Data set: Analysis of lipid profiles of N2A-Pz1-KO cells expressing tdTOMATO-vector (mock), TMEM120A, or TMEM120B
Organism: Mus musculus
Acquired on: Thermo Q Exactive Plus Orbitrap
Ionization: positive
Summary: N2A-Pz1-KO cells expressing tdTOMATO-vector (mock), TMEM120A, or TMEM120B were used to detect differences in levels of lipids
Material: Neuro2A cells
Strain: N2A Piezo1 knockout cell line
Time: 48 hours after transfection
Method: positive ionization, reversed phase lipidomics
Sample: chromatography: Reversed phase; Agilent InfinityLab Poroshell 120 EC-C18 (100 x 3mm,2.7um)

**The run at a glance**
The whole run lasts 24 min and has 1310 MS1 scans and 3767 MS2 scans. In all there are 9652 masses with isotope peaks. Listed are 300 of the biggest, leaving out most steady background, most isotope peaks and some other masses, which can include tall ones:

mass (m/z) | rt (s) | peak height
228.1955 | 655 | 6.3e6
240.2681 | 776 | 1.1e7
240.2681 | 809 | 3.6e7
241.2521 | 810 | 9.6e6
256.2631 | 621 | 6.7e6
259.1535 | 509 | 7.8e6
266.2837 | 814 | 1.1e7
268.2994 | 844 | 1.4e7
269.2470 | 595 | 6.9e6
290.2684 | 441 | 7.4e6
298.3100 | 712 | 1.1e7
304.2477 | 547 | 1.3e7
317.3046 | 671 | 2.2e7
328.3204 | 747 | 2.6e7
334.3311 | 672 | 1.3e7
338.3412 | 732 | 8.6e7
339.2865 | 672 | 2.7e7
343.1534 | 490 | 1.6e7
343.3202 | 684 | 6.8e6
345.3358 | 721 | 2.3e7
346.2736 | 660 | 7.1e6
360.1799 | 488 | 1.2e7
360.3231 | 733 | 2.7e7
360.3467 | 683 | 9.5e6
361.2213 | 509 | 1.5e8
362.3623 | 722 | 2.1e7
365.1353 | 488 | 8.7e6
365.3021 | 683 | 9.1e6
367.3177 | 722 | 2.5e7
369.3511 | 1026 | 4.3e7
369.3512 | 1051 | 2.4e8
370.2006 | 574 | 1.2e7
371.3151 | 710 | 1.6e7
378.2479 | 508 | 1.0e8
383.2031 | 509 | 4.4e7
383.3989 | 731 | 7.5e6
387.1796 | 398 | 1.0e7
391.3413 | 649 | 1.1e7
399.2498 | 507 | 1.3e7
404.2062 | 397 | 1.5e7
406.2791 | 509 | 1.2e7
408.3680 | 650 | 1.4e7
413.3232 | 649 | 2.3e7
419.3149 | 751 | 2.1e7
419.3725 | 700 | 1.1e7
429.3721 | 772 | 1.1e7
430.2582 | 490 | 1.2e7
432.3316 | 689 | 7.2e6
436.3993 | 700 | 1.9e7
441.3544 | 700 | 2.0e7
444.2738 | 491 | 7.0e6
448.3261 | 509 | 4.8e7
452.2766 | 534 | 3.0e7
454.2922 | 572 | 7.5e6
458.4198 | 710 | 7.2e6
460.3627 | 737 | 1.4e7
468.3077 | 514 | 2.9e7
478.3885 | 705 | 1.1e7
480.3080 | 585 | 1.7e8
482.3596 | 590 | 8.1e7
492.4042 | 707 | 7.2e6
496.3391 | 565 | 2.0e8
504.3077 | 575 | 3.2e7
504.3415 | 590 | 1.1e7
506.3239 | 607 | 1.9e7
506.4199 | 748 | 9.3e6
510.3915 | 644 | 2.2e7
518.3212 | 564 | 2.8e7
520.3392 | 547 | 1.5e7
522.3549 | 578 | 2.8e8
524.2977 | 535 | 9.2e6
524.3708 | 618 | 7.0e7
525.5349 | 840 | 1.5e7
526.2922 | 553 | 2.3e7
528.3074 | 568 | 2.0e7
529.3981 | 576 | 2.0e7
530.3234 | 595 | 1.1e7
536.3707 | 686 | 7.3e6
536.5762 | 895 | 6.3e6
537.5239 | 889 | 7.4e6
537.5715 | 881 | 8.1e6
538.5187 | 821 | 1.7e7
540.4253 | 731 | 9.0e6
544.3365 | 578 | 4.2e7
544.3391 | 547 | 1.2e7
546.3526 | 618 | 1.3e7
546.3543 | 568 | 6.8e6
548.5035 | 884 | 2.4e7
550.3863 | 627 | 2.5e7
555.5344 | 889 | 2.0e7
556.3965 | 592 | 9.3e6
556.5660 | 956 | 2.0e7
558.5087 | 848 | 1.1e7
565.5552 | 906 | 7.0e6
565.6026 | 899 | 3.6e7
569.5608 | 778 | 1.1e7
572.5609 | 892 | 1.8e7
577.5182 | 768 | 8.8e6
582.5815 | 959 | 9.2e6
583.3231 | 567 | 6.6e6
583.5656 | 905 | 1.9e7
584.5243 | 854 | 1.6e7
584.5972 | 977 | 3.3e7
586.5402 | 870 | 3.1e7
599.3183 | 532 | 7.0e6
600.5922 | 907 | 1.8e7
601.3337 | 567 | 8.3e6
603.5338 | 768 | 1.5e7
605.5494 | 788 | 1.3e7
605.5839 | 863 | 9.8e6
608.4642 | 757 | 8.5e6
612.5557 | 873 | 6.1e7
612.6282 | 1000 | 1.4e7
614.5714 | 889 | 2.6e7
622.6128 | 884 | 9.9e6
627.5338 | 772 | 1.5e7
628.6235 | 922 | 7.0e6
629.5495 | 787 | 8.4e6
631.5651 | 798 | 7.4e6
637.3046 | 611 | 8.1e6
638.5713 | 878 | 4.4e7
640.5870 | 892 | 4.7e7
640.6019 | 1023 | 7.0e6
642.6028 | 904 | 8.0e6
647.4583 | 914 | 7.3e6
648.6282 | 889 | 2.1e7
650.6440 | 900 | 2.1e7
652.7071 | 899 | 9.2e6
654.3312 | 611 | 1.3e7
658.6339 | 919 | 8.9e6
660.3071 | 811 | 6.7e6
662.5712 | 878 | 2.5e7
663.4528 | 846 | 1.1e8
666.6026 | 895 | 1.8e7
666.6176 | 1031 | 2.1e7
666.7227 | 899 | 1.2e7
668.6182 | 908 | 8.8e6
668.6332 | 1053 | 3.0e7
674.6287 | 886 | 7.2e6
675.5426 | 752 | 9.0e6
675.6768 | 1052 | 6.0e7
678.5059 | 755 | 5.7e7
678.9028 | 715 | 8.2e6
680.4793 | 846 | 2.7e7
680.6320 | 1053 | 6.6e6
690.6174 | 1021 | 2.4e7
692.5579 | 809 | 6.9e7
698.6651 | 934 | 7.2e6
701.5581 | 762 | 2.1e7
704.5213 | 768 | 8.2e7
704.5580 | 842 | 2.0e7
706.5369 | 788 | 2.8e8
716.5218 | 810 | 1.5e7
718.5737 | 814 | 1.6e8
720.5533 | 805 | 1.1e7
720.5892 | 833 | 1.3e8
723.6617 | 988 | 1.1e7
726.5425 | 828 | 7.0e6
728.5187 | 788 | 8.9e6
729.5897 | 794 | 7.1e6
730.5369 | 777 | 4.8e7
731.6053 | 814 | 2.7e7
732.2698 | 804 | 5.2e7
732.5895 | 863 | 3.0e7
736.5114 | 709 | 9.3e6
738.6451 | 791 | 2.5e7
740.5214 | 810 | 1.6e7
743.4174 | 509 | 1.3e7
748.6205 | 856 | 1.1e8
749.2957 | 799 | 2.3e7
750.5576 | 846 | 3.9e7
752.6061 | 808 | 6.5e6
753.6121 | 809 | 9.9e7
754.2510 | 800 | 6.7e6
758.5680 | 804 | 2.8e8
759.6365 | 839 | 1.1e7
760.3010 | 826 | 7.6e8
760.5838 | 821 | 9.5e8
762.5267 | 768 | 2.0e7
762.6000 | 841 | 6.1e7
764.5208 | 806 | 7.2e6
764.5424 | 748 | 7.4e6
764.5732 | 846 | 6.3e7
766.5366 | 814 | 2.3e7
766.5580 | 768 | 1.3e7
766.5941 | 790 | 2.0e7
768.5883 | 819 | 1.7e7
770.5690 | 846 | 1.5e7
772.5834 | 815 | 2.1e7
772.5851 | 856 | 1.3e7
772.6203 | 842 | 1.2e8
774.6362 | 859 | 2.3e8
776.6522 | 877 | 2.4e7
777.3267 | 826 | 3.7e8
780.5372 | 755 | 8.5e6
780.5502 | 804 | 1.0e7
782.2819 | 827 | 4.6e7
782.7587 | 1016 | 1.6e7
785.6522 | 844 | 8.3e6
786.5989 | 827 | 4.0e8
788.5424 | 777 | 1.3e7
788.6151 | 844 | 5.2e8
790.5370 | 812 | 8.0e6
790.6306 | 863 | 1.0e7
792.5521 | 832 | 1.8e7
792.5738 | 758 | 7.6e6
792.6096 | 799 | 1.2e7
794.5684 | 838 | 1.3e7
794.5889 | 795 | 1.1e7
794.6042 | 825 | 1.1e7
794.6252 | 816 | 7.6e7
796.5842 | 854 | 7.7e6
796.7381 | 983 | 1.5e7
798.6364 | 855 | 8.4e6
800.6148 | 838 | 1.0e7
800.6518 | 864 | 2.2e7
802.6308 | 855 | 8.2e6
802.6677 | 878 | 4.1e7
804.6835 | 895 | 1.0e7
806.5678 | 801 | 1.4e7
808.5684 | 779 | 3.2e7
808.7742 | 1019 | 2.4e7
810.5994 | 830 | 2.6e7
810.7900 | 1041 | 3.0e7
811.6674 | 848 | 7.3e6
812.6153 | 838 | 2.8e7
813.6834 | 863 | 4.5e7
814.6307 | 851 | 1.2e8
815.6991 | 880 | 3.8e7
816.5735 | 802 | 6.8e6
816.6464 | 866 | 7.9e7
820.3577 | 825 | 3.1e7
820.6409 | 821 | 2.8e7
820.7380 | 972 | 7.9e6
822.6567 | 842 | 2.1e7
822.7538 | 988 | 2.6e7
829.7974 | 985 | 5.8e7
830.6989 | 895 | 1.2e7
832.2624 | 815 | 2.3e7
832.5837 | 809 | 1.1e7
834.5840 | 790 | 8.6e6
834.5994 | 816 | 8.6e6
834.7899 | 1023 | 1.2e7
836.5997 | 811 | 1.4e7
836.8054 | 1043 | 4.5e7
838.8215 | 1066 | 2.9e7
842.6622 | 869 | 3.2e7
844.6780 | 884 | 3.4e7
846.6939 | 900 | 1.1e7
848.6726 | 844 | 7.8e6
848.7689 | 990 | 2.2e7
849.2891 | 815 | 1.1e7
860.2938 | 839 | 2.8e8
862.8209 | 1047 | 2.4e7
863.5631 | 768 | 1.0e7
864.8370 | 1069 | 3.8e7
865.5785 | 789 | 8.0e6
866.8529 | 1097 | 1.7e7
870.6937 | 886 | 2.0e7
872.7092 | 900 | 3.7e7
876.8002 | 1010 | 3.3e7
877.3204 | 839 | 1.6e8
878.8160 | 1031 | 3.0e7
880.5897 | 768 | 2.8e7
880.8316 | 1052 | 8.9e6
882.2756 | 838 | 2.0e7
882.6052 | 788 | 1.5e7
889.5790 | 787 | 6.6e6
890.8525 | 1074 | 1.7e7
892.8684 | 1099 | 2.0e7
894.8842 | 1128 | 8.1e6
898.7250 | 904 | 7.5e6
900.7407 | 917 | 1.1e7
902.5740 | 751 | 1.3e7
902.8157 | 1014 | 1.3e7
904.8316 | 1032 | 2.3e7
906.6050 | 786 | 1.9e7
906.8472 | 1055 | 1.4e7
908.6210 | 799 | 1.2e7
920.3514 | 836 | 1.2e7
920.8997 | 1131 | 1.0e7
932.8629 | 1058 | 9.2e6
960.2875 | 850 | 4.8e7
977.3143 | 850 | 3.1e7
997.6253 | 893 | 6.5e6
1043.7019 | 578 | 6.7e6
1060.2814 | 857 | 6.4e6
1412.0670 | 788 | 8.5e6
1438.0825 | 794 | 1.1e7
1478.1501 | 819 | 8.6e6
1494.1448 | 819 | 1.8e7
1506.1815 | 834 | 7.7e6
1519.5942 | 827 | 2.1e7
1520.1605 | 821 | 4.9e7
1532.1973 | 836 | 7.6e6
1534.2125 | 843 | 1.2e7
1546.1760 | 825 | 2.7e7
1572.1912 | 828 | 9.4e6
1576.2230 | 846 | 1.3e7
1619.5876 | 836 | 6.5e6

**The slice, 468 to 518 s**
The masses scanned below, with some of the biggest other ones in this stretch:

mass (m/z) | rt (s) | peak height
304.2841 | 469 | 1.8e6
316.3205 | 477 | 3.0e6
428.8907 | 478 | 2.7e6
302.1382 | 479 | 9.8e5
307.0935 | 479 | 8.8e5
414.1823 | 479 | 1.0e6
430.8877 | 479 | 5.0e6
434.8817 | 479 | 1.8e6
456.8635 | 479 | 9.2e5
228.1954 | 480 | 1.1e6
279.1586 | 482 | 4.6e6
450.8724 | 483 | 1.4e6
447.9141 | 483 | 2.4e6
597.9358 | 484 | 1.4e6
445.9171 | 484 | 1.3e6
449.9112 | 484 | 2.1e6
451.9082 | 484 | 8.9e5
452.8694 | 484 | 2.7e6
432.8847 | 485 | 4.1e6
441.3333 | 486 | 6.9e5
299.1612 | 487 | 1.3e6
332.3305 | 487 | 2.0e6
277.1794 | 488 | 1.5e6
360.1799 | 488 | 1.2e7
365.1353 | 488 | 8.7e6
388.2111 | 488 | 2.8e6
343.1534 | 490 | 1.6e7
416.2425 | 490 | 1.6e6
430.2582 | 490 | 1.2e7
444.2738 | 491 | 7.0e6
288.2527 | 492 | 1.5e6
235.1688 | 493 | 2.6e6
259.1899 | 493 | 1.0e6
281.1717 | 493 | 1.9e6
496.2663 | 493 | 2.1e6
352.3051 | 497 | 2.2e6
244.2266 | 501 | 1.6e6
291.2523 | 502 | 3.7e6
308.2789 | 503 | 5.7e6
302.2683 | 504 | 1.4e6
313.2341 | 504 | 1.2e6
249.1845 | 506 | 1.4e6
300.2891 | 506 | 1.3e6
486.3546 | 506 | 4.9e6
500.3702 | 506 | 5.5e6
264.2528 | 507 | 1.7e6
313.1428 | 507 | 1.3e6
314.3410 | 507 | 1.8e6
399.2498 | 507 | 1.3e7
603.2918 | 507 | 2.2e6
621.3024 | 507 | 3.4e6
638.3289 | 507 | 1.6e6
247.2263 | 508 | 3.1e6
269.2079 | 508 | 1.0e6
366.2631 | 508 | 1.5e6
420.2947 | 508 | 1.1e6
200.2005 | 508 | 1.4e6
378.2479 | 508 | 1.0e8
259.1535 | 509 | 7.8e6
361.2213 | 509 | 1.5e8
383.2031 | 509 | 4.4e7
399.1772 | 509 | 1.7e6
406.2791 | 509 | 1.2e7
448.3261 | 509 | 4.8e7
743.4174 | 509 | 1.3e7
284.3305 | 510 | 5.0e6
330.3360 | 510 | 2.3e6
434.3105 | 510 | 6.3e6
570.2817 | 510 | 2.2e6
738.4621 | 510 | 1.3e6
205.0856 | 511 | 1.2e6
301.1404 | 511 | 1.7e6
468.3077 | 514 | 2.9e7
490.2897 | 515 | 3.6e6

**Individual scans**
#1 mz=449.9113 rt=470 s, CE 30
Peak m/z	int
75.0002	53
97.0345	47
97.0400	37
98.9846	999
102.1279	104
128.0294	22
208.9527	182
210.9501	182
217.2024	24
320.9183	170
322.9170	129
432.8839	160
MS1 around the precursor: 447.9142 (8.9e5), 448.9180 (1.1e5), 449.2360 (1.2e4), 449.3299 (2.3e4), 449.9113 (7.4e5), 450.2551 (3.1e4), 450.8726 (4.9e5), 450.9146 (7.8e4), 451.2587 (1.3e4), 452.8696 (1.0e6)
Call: Likely inorganic or metal-containing ion. Estimated probability 0.80.

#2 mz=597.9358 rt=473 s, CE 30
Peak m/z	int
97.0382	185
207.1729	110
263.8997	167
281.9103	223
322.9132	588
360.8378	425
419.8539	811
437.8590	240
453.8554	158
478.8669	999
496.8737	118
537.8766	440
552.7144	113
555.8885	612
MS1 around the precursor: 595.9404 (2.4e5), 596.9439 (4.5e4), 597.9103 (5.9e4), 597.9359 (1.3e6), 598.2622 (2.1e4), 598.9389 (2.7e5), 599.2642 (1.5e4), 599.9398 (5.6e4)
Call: Likely inorganic or metal-containing ion. Estimated probability 0.80.

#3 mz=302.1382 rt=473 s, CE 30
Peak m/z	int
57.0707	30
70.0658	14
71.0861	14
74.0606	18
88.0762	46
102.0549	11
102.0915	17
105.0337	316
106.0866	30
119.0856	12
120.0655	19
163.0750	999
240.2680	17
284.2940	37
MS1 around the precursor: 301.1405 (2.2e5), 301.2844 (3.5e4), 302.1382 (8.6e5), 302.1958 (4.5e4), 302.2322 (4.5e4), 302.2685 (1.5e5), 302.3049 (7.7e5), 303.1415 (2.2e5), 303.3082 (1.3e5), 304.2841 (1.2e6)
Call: Likely CC(COC(=O)c1ccccc1)OC(=O)c1ccccc1 (C17H16O4, [M+NH4]+). Estimated probability 0.79. Likely class: Benzene and substituted derivatives. The spectrum may be mixed.
Possible structures for C17H16O4 [M+NH4]+ (probability):
  79% CC(COC(=O)c1ccccc1)OC(=O)c1ccccc1
  21% other
Annotated peaks:
  163.0750: C10H11O2+
  105.0337: C7H5O+ benzoyl

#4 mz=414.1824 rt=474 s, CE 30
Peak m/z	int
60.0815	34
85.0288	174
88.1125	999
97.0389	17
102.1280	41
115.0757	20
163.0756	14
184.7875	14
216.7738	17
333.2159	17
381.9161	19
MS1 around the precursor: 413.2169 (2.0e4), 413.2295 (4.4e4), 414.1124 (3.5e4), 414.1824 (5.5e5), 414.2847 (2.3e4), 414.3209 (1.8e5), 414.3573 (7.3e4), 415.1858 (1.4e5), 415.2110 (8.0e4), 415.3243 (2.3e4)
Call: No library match. Tentative formulas, best first: C23H29NO4P+, score 0.54. The first would be C23H28NO4P as [M+H]+. Under C23H29NO4P+: peaks explained: 102.1280 C6H16N+, 88.1125 C5H14N+.

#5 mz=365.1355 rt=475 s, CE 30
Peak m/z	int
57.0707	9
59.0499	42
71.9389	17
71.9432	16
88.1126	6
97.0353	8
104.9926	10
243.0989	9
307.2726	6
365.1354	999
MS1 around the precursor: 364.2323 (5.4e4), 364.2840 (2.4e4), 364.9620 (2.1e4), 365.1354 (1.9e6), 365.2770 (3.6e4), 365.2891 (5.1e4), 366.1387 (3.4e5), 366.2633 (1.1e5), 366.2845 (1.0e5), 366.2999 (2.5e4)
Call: Ion formula C20H22NaO5+; adduct and structure open. This ion alone may not settle the call.

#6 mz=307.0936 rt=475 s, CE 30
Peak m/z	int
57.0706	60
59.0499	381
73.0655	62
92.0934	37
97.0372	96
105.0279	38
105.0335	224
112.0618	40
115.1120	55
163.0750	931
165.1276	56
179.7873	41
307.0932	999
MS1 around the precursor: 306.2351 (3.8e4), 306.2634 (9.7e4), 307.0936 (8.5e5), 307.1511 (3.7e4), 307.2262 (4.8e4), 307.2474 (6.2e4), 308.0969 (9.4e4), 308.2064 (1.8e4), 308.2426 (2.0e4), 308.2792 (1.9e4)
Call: Comes out with scan 3, and together they fit one molecule, C17H16O4, as [M+NH4]+ there and [M+Na]+ here. Likely CC(COC(=O)c1ccccc1)OC(=O)c1ccccc1 (C17H16O4, [M+Na]+). Estimated probability 0.74. Likely class: Benzene and substituted derivatives. This ion alone may not settle the call.
Annotated peaks:
  307.0932: C17H16NaO4+ (precursor)
  163.0750: C10H11O2+
  105.0335: C7H5O+ benzoyl
  73.0655: C4H9O+
  59.0499: C3H7O+
  57.0706: C4H9+

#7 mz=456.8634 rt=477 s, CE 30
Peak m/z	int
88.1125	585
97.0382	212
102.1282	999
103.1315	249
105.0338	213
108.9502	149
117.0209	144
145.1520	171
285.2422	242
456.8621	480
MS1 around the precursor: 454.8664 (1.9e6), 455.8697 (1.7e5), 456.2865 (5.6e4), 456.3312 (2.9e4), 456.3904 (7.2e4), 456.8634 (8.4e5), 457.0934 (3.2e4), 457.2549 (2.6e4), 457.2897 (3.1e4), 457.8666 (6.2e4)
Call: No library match. Formula: undetermined. Fragments with one fitting formula: 102.1282 C6H16N+, 88.1125 C5H14N+.

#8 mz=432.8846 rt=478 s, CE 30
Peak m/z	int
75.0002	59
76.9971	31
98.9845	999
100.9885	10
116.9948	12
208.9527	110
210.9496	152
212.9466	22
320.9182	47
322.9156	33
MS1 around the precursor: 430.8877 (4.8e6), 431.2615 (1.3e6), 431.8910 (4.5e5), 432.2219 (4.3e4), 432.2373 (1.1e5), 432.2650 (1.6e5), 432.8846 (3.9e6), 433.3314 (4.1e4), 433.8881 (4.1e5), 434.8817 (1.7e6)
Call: Likely inorganic or metal-containing ion. Estimated probability 0.80.

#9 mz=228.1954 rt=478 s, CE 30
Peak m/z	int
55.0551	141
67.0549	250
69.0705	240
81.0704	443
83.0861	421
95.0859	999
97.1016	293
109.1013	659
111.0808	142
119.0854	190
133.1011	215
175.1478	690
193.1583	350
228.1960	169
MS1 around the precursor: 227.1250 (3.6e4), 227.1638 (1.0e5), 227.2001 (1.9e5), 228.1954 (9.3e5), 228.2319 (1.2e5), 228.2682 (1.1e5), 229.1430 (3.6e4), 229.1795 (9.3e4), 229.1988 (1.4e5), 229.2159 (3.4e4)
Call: Ion formula C13H26NO2+; adduct and structure open. Estimated probability 1.00. Likely class: Fatty Acyls.
Annotated peaks:
  228.1960: C13H26NO2+ (precursor)
  193.1583: C13H21O+ (loss of H2O + NH3)
  175.1478: C13H19+ (loss of 2 H2O + NH3)
  133.1011: C10H13+
  119.0854: C9H11+
  111.0808: C7H11O+
  109.1013: C8H13+
  97.1016: C7H13+
  95.0859: C7H11+
  83.0861: C6H11+
  81.0704: C6H9+
  69.0705: C5H9+
  67.0549: C5H7+
  55.0551: C4H7+

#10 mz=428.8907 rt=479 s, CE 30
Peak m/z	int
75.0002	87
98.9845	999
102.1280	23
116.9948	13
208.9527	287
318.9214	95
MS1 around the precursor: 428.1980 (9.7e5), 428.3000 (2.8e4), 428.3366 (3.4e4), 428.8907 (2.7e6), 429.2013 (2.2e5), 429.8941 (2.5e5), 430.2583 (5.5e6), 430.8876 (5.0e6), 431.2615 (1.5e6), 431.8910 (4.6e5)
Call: Likely Tris(1,3-dichloro-2-propyl) phosphate, O=P(OC(CCl)CCl)(OC(CCl)CCl)OC(CCl)CCl (C9H15Cl6O4P, [M+H]+). Estimated probability 0.79. Likely class: Organic phosphoric acids and derivatives.
Possible structures for C9H15Cl6O4P [M+H]+ (probability):
  79% Tris(1,3-dichloro-2-propyl) phosphate, O=P(OC(CCl)CCl)(OC(CCl)CCl)OC(CCl)CCl
  21% other

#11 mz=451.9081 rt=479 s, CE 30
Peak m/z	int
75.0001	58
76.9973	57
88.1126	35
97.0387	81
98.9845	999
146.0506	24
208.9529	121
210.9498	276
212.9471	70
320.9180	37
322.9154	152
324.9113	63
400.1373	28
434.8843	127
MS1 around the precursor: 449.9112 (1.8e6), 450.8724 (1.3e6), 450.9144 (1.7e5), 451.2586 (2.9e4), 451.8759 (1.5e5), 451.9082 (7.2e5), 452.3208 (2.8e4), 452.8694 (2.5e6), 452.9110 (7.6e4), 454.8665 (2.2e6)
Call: Likely inorganic or metal-containing ion. Estimated probability 0.80.

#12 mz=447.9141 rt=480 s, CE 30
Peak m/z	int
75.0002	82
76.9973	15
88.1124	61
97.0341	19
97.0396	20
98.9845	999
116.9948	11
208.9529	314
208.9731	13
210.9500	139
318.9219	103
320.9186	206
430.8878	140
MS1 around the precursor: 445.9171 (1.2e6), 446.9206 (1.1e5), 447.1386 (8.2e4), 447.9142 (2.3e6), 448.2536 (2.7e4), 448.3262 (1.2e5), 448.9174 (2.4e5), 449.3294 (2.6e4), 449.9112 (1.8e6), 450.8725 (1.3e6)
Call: Best ion formula, uncertain: C9H19Cl6NO4P+. Estimated probability 0.83. Likely class: Organic phosphoric acids and derivatives. What was isolated is the M+2 isotope of that ion.

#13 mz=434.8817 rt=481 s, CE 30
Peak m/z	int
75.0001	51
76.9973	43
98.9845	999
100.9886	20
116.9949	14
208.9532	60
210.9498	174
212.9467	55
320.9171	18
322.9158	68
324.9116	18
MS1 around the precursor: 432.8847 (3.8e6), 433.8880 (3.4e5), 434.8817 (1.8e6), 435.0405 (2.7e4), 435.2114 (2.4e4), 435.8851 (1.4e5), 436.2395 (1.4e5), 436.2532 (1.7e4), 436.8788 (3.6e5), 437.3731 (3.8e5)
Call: Likely inorganic or metal-containing ion. Estimated probability 0.80.

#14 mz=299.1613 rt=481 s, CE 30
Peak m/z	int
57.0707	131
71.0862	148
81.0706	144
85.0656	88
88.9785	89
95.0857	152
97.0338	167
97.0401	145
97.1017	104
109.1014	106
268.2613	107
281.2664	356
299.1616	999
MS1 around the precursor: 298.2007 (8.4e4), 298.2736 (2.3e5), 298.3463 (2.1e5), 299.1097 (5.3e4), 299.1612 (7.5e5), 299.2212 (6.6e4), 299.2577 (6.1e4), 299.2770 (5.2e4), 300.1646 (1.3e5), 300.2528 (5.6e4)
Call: Ion formula C17H24NaO3+; adduct and structure open. This ion alone may not settle the call. Estimated probability 0.94.
Annotated peaks:
  299.1616: C17H24NaO3+ (precursor)
  109.1014: C8H13+
  97.1017: C7H13+
  95.0857: C7H11+
  85.0656: C5H9O+
  81.0706: C6H9+
  71.0862: C5H11+
  57.0707: C4H9+

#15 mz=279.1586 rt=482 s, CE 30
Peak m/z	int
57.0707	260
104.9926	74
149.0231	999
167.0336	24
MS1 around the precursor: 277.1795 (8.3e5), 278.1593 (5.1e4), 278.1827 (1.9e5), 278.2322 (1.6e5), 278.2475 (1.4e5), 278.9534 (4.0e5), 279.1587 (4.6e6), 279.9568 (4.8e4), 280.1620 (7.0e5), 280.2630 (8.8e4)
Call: [M+H]+ of C16H22O4; a weak lead is Dibutyl phthalate, CCCCOC(=O)c1ccccc1C(=O)OCCCC or something close to it. Estimated probability 0.52. Likely class: Benzene and substituted derivatives.
Annotated peaks:
  149.0231: C8H5O3+
  57.0707: C4H9+

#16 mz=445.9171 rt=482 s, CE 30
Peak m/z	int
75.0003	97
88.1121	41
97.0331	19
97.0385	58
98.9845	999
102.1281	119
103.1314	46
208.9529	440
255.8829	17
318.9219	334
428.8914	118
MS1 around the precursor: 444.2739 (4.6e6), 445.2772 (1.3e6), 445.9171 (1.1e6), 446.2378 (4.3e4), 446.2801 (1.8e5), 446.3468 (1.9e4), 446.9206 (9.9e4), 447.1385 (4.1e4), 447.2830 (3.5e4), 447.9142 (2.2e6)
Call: Elutes with scan 10, and the two masses fit one molecule, C9H15Cl6O4P, as [M+H]+ there and [M+NH4]+ here. So this ion is probably C9H19Cl6NO4P+.

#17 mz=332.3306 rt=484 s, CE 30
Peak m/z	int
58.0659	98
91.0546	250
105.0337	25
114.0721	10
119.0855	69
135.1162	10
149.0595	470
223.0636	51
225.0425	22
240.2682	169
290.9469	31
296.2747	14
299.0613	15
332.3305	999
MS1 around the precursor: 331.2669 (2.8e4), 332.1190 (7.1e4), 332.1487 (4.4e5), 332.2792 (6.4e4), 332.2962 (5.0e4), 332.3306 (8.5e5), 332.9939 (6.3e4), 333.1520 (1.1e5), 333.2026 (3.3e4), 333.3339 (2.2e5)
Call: [M]+ of C23H42N: Benzyl-dimethyl-tetradecylammonium, CCCCCCCCCCCCCC[N+](C)(C)Cc1ccccc1, or an isomer much like it. Estimated probability 0.91. Likely class: Benzene and substituted derivatives.
Annotated peaks:
  332.3305: C23H42N+ (precursor)
  240.2682: C16H34N+ (loss of C7H8)
  119.0855: C9H11+
  91.0546: C7H7+
  58.0659: C3H8N+

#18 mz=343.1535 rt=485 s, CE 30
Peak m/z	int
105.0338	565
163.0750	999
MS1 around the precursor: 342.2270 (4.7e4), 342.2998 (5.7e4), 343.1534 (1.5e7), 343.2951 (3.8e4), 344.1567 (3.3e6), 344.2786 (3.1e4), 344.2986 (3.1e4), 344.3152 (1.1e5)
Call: Appears at about the same time as scan 5, and the two masses fit one molecule, C20H22O5, as [M+Na]+ there and [M+H]+ here. [M+H]+ of C20H22O5; a weak lead is Di(propylene glycol) dibenzoate, CC(COCC(C)OC(=O)c1ccccc1)OC(=O)c1ccccc1 or something close to it. Estimated probability 0.68.
Possible structures for C20H22O5 [M+H]+ (probability):
  27% Di(propylene glycol) dibenzoate, CC(COCC(C)OC(=O)c1ccccc1)OC(=O)c1ccccc1
  17% 3-(3-benzoyloxypropoxy)propyl benzoate, O=C(OCCCOCCCOC(=O)c1ccccc1)c1ccccc1
  7% 2-(2-benzoyloxypropoxy)propyl benzoate, CC(COC(=O)c1ccccc1)OCC(C)OC(=O)c1ccccc1
  5% 2-(1-benzoyloxypropan-2-yloxy)propyl benzoate, CC(COC(=O)c1ccccc1)OC(C)COC(=O)c1ccccc1
  44% other
Annotated peaks:
  163.0750: C10H11O2+
  105.0338: C7H5O+

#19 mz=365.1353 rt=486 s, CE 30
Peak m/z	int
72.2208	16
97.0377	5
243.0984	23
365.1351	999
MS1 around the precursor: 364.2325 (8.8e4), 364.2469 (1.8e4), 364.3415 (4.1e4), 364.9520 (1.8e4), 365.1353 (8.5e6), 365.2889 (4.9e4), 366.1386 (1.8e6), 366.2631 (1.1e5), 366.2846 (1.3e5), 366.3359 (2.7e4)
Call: Elutes with scan 18, and together they fit one molecule, C20H22O5, as [M+H]+ there and [M+Na]+ here. The ion is then C20H22NaO5+.

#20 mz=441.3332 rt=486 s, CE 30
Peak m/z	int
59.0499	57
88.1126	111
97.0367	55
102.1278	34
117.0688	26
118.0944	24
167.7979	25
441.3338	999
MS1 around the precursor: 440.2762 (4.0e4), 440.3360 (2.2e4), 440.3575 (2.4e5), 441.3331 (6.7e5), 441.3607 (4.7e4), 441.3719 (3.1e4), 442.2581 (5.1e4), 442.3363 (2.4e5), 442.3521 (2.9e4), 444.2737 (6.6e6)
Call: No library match. Formula: undetermined. Fragments with one fitting formula: 102.1278 C6H16N+, 88.1126 C5H14N+.

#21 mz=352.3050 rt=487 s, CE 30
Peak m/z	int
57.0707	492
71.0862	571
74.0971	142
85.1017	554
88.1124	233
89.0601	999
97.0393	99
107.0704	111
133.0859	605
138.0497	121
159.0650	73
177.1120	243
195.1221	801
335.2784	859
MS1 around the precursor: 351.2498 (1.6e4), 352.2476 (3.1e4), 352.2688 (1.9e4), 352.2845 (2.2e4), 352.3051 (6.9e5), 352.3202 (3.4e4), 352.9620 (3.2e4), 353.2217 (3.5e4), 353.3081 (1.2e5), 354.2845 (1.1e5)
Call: Ion formula C18H42NO5+; adduct and structure open. Estimated probability 1.00. Likely class: Organooxygen compounds.
Annotated peaks:
  107.0704: C4H11O3+
  85.1017: C6H13+
  71.0862: C5H11+
  57.0707: C4H9+

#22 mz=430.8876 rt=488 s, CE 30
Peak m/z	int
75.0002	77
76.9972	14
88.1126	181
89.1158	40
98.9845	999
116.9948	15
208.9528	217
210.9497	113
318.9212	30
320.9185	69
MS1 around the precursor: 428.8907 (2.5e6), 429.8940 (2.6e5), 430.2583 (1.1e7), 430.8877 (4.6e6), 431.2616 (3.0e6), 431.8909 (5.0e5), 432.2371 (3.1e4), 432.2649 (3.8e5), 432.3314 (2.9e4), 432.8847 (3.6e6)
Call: Likely Tris(1,3-dichloro-2-propyl) phosphate, O=P(OC(CCl)CCl)(OC(CCl)CCl)OC(CCl)CCl (C9H15Cl6O4P, [M+H]+). Estimated probability 0.74. Likely class: Organic phosphoric acids and derivatives. What was isolated is the M+2 isotope of that ion.

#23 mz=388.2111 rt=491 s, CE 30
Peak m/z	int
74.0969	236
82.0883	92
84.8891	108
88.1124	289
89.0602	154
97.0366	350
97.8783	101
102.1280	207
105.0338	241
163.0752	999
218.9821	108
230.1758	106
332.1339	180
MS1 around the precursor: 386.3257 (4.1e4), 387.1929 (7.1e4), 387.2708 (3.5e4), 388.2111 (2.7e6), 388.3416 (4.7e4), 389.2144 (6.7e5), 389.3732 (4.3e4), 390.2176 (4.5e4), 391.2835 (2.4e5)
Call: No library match. Formula: undetermined. Fragments with one fitting formula: 102.1280 C6H16N+, 89.0602 C4H9O2+, 88.1124 C5H14N+, 74.0969 C4H12N+. Commonly read as 89.0602 (polyethylene glycol unit), though other structures fit.

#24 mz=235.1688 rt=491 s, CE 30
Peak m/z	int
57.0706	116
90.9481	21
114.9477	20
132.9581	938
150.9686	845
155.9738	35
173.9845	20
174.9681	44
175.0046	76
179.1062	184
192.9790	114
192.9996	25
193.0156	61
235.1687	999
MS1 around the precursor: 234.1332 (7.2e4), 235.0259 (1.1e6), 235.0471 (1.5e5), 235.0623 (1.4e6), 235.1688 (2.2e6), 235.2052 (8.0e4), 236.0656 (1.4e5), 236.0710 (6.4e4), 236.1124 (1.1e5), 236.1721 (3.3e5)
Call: Best ion formula, uncertain: C15H23O2+. May be an in-source fragment. Some main peaks are unassigned, so the spectrum may be mixed. The spectrum may be mixed.

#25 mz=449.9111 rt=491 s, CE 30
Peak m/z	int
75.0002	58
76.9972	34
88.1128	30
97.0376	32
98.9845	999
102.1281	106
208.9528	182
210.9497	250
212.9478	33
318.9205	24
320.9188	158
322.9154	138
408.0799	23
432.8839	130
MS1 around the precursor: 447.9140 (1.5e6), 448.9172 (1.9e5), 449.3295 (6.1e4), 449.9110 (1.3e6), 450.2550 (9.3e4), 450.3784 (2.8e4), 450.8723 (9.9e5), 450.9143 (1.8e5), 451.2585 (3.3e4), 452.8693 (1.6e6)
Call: Likely inorganic or metal-containing ion. Estimated probability 0.80.

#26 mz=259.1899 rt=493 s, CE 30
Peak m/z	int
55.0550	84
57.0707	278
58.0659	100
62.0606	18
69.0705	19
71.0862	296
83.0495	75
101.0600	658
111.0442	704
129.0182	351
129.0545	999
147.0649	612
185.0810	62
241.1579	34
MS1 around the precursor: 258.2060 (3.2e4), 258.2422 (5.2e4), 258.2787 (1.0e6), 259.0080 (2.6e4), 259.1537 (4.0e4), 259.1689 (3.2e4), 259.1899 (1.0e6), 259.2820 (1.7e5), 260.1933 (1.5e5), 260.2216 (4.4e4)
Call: [M+H]+ of C14H26O4; probably Mono(2-ethylhexyl) adipate, CCCCC(CC)COC(=O)CCCCC(=O)O or a near isomer. Estimated probability 0.82. Likely class: Fatty Acyls.
Possible structures for C14H26O4 [M+H]+ (probability):
  40% Mono(2-ethylhexyl) adipate, CCCCC(CC)COC(=O)CCCCC(=O)O
  4% Diisobutyl adipate, CC(C)COC(=O)CCCCC(=O)OCC(C)C
  56% other
Annotated peaks:
  147.0649: C6H11O4+
  129.0545: C6H9O3+
  111.0442: C6H7O2+
  101.0600: C5H9O2+
  83.0495: C5H7O+
  71.0862: C5H11+
  57.0707: C4H9+
  55.0550: C4H7+

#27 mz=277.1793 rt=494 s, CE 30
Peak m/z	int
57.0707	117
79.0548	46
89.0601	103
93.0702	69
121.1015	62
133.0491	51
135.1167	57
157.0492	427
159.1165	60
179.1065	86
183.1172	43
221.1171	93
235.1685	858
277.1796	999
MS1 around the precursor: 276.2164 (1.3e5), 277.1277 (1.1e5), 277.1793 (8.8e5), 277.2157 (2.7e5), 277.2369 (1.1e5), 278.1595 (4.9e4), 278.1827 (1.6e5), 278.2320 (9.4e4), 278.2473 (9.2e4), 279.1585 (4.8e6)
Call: Ion formula C17H25O3+; adduct and structure open. This scan alone may not settle the call.

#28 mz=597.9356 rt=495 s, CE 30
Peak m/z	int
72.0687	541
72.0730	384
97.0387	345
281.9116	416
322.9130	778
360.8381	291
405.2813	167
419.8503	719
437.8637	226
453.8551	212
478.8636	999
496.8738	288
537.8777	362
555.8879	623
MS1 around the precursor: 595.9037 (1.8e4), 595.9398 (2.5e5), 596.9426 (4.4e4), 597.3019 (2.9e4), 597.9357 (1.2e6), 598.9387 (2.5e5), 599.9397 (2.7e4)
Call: Likely inorganic or metal-containing ion. Estimated probability 0.80.

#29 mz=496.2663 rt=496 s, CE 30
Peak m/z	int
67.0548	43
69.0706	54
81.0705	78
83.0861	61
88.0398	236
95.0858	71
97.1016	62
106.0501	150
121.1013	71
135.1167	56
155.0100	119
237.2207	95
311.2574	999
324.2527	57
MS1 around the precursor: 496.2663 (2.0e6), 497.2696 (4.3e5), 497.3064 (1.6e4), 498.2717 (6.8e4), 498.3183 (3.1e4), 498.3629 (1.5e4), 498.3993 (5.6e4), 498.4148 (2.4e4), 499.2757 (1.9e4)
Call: Ion formula C22H43NO9P+; adduct and structure open.

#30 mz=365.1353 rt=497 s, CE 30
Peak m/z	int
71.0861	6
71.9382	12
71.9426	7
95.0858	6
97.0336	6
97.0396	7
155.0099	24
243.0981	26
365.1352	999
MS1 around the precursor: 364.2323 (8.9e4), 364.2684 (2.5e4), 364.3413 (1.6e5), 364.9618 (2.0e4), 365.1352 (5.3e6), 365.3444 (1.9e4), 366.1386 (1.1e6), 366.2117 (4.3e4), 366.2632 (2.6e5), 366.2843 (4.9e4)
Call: Elutes with scan 18, and together they fit one molecule, C20H22O5, as [M+H]+ there and [M+Na]+ here. The ion is then C20H22NaO5+.

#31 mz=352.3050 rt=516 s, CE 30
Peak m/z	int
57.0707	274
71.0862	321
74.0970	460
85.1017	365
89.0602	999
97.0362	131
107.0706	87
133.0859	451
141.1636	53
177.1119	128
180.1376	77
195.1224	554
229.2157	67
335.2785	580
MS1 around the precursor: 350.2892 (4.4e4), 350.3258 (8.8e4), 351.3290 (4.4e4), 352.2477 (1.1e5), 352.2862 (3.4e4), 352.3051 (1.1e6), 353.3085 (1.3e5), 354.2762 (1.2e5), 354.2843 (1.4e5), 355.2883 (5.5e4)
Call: Ion formula C18H42NO5+; adduct and structure open. Estimated probability 1.00. Likely class: Organooxygen compounds.
Annotated peaks:
  195.1224: C8H19O5+
  141.1636: C10H21+
  107.0706: C4H11O3+
  85.1017: C6H13+
  71.0862: C5H11+
  57.0707: C4H9+

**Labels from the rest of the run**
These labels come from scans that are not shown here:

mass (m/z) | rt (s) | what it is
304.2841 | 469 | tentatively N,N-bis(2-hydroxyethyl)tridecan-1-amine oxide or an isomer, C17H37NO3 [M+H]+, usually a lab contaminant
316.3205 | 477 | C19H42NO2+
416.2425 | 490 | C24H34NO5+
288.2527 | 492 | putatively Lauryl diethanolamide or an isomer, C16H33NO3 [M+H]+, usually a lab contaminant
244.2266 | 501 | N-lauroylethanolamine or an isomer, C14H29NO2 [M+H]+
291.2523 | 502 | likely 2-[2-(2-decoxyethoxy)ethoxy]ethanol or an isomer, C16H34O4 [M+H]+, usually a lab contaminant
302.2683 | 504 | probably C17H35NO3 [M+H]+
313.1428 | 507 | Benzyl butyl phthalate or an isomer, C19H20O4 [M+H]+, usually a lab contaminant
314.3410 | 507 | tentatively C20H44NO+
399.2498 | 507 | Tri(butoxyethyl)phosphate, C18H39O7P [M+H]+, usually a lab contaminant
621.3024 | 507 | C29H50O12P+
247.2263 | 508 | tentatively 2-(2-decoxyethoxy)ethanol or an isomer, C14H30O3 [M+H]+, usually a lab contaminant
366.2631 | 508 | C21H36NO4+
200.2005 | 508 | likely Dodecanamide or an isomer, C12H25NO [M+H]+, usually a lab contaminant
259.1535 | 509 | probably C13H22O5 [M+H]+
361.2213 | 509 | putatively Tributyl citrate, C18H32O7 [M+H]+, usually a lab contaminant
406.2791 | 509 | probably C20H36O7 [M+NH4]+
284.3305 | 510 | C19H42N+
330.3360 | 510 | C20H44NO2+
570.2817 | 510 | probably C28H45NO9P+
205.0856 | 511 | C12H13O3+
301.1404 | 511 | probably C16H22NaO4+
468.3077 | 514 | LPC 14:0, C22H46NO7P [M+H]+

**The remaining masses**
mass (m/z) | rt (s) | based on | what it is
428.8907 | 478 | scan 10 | likely Tris(1,3-dichloro-2-propyl) phosphate, C9H15Cl6O4P [M+H]+, usually a lab contaminant
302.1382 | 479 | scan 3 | likely CC(COC(=O)c1ccccc1)OC(=O)c1ccccc1, C17H16O4 [M+NH4]+ (the spectrum may be mixed), usually a lab contaminant
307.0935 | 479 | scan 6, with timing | probably [M+Na]+ of the molecule that gives 302.1382 (likely CC(COC(=O)c1ccccc1)OC(=O)c1ccccc1), usually a lab contaminant
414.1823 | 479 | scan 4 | unassigned
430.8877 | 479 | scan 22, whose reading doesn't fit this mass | unassigned
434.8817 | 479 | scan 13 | probably an inorganic or metal-containing ion
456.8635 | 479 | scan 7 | unassigned
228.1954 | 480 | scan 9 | C13H26NO2+
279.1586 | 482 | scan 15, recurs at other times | tentatively Dibutyl phthalate or an isomer, C16H22O4 [M+H]+, usually a lab contaminant (perhaps background, or a peak's tail)
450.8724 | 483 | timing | probably [M+Na]+ of the molecule that gives 428.8907 (likely Tris(1,3-dichloro-2-propyl) phosphate), usually a lab contaminant
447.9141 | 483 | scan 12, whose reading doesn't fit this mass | unassigned
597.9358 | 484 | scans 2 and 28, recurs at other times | probably an inorganic or metal-containing ion (perhaps background, or a peak's tail)
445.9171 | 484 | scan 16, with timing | probably [M+NH4]+ of the molecule that gives 428.8907 (likely Tris(1,3-dichloro-2-propyl) phosphate), usually a lab contaminant
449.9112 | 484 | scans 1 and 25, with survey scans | probably an isotope peak of 447.9141
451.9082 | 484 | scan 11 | probably an inorganic or metal-containing ion
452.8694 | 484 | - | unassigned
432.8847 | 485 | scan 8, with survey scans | probably an isotope peak of 430.8877
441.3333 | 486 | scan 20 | unassigned
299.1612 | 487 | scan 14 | probably C17H24NaO3+
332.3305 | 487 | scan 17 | Benzyl-dimethyl-tetradecylammonium or an isomer, C23H42N [M]+, usually a lab contaminant
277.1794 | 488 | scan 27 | probably C17H25O3+
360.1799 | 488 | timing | probably [M+NH4]+ of the molecule that gives 343.1534 (tentatively Di(propylene glycol) dibenzoate or an isomer), usually a lab contaminant
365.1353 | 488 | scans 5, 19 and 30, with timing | probably [M+Na]+ of the molecule that gives 343.1534 (tentatively Di(propylene glycol) dibenzoate or an isomer), usually a lab contaminant
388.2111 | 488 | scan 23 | unassigned
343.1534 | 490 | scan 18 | tentatively Di(propylene glycol) dibenzoate or an isomer, C20H22O5 [M+H]+, usually a lab contaminant
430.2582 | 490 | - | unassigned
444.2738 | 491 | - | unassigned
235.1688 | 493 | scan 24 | tentatively C15H23O2+ (the spectrum may be mixed)
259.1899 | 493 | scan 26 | likely Mono(2-ethylhexyl) adipate or an isomer, C14H26O4 [M+H]+, usually a lab contaminant
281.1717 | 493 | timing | probably [M+Na]+ of the molecule that gives 259.1899 (likely Mono(2-ethylhexyl) adipate or an isomer), usually a lab contaminant
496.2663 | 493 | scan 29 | probably C22H43NO9P+
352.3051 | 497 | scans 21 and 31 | C18H42NO5+
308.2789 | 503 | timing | probably [M+NH4]+ of the molecule that gives 291.2523 (likely 2-[2-(2-decoxyethoxy)ethoxy]ethanol or an isomer), usually a lab contaminant
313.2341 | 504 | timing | probably [M+Na]+ of the molecule that gives 291.2523 (likely 2-[2-(2-decoxyethoxy)ethoxy]ethanol or an isomer), usually a lab contaminant
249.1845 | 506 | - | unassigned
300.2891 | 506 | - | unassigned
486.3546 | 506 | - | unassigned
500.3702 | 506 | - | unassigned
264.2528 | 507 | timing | probably [M+NH4]+ of the molecule that gives 247.2263 (tentatively 2-(2-decoxyethoxy)ethanol or an isomer), usually a lab contaminant
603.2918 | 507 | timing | probably [M+H-H2O]+ of the molecule that gives 621.3024 (C29H49O12P)
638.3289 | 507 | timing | probably [M+NH4]+ of the molecule that gives 621.3024 (C29H49O12P)
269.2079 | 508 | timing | probably [M+Na]+ of the molecule that gives 247.2263 (tentatively 2-(2-decoxyethoxy)ethanol or an isomer), usually a lab contaminant
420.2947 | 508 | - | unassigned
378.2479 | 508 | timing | probably [M+NH4]+ of the molecule that gives 361.2213 (putatively Tributyl citrate), usually a lab contaminant
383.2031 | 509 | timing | probably [M+Na]+ of the molecule that gives 361.2213 (putatively Tributyl citrate), usually a lab contaminant
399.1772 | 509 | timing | probably [M+K]+ of the molecule that gives 361.2213 (putatively Tributyl citrate), usually a lab contaminant
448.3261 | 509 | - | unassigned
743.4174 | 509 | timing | probably [2M+Na]+ of the molecule that gives 361.2213 (putatively Tributyl citrate), usually a lab contaminant
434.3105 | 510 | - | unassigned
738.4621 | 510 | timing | probably [2M+NH4]+ of the molecule that gives 361.2213 (putatively Tributyl citrate), usually a lab contaminant
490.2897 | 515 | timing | probably [M+Na]+ of the molecule that gives 468.3077 (LPC 14:0)

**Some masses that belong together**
- At 478 s, 3 masses probably come from one molecule, likely Tris(1,3-dichloro-2-propyl) phosphate (C9H15Cl6O4P), usually a lab contaminant: 428.8907 [M+H]+, 450.8724 [M+Na]+ and 445.9171 [M+NH4]+.
- At 479 s, 2 masses probably come from one molecule, likely CC(COC(=O)c1ccccc1)OC(=O)c1ccccc1 (C17H16O4), usually a lab contaminant: 302.1382 [M+NH4]+ and 307.0935 [M+Na]+.
- At 490 s, 3 masses probably come from one molecule, tentatively Di(propylene glycol) dibenzoate or an isomer (C20H22O5), usually a lab contaminant: 343.1534 [M+H]+, 365.1353 [M+Na]+ and 360.1799 [M+NH4]+.
- At 493 s, 2 masses probably come from one molecule, likely Mono(2-ethylhexyl) adipate or an isomer (C14H26O4), usually a lab contaminant: 259.1899 [M+H]+ and 281.1717 [M+Na]+.
- At 502 s, 3 masses probably come from one molecule, likely 2-[2-(2-decoxyethoxy)ethoxy]ethanol or an isomer (C16H34O4), usually a lab contaminant: 291.2523 [M+H]+, 313.2341 [M+Na]+ and 308.2789 [M+NH4]+.
- At 507 s, 3 masses probably come from one molecule, C29H49O12P: 621.3024 [M+H]+, 638.3289 [M+NH4]+ and 603.2918 [M+H-H2O]+.
- At 508 s, 3 masses probably come from one molecule, tentatively 2-(2-decoxyethoxy)ethanol or an isomer (C14H30O3), usually a lab contaminant: 247.2263 [M+H]+, 269.2079 [M+Na]+ and 264.2528 [M+NH4]+.
- At 509 s, 6 masses probably come from one molecule, putatively Tributyl citrate (C18H32O7), usually a lab contaminant: 361.2213 [M+H]+, 383.2031 [M+Na]+, 378.2479 [M+NH4]+, 399.1772 [M+K]+, 743.4174 [2M+Na]+ and 738.4621 [2M+NH4]+.
- At 514 s, 2 masses probably come from one molecule, LPC 14:0 (C22H46NO7P): 468.3077 [M+H]+ and 490.2897 [M+Na]+.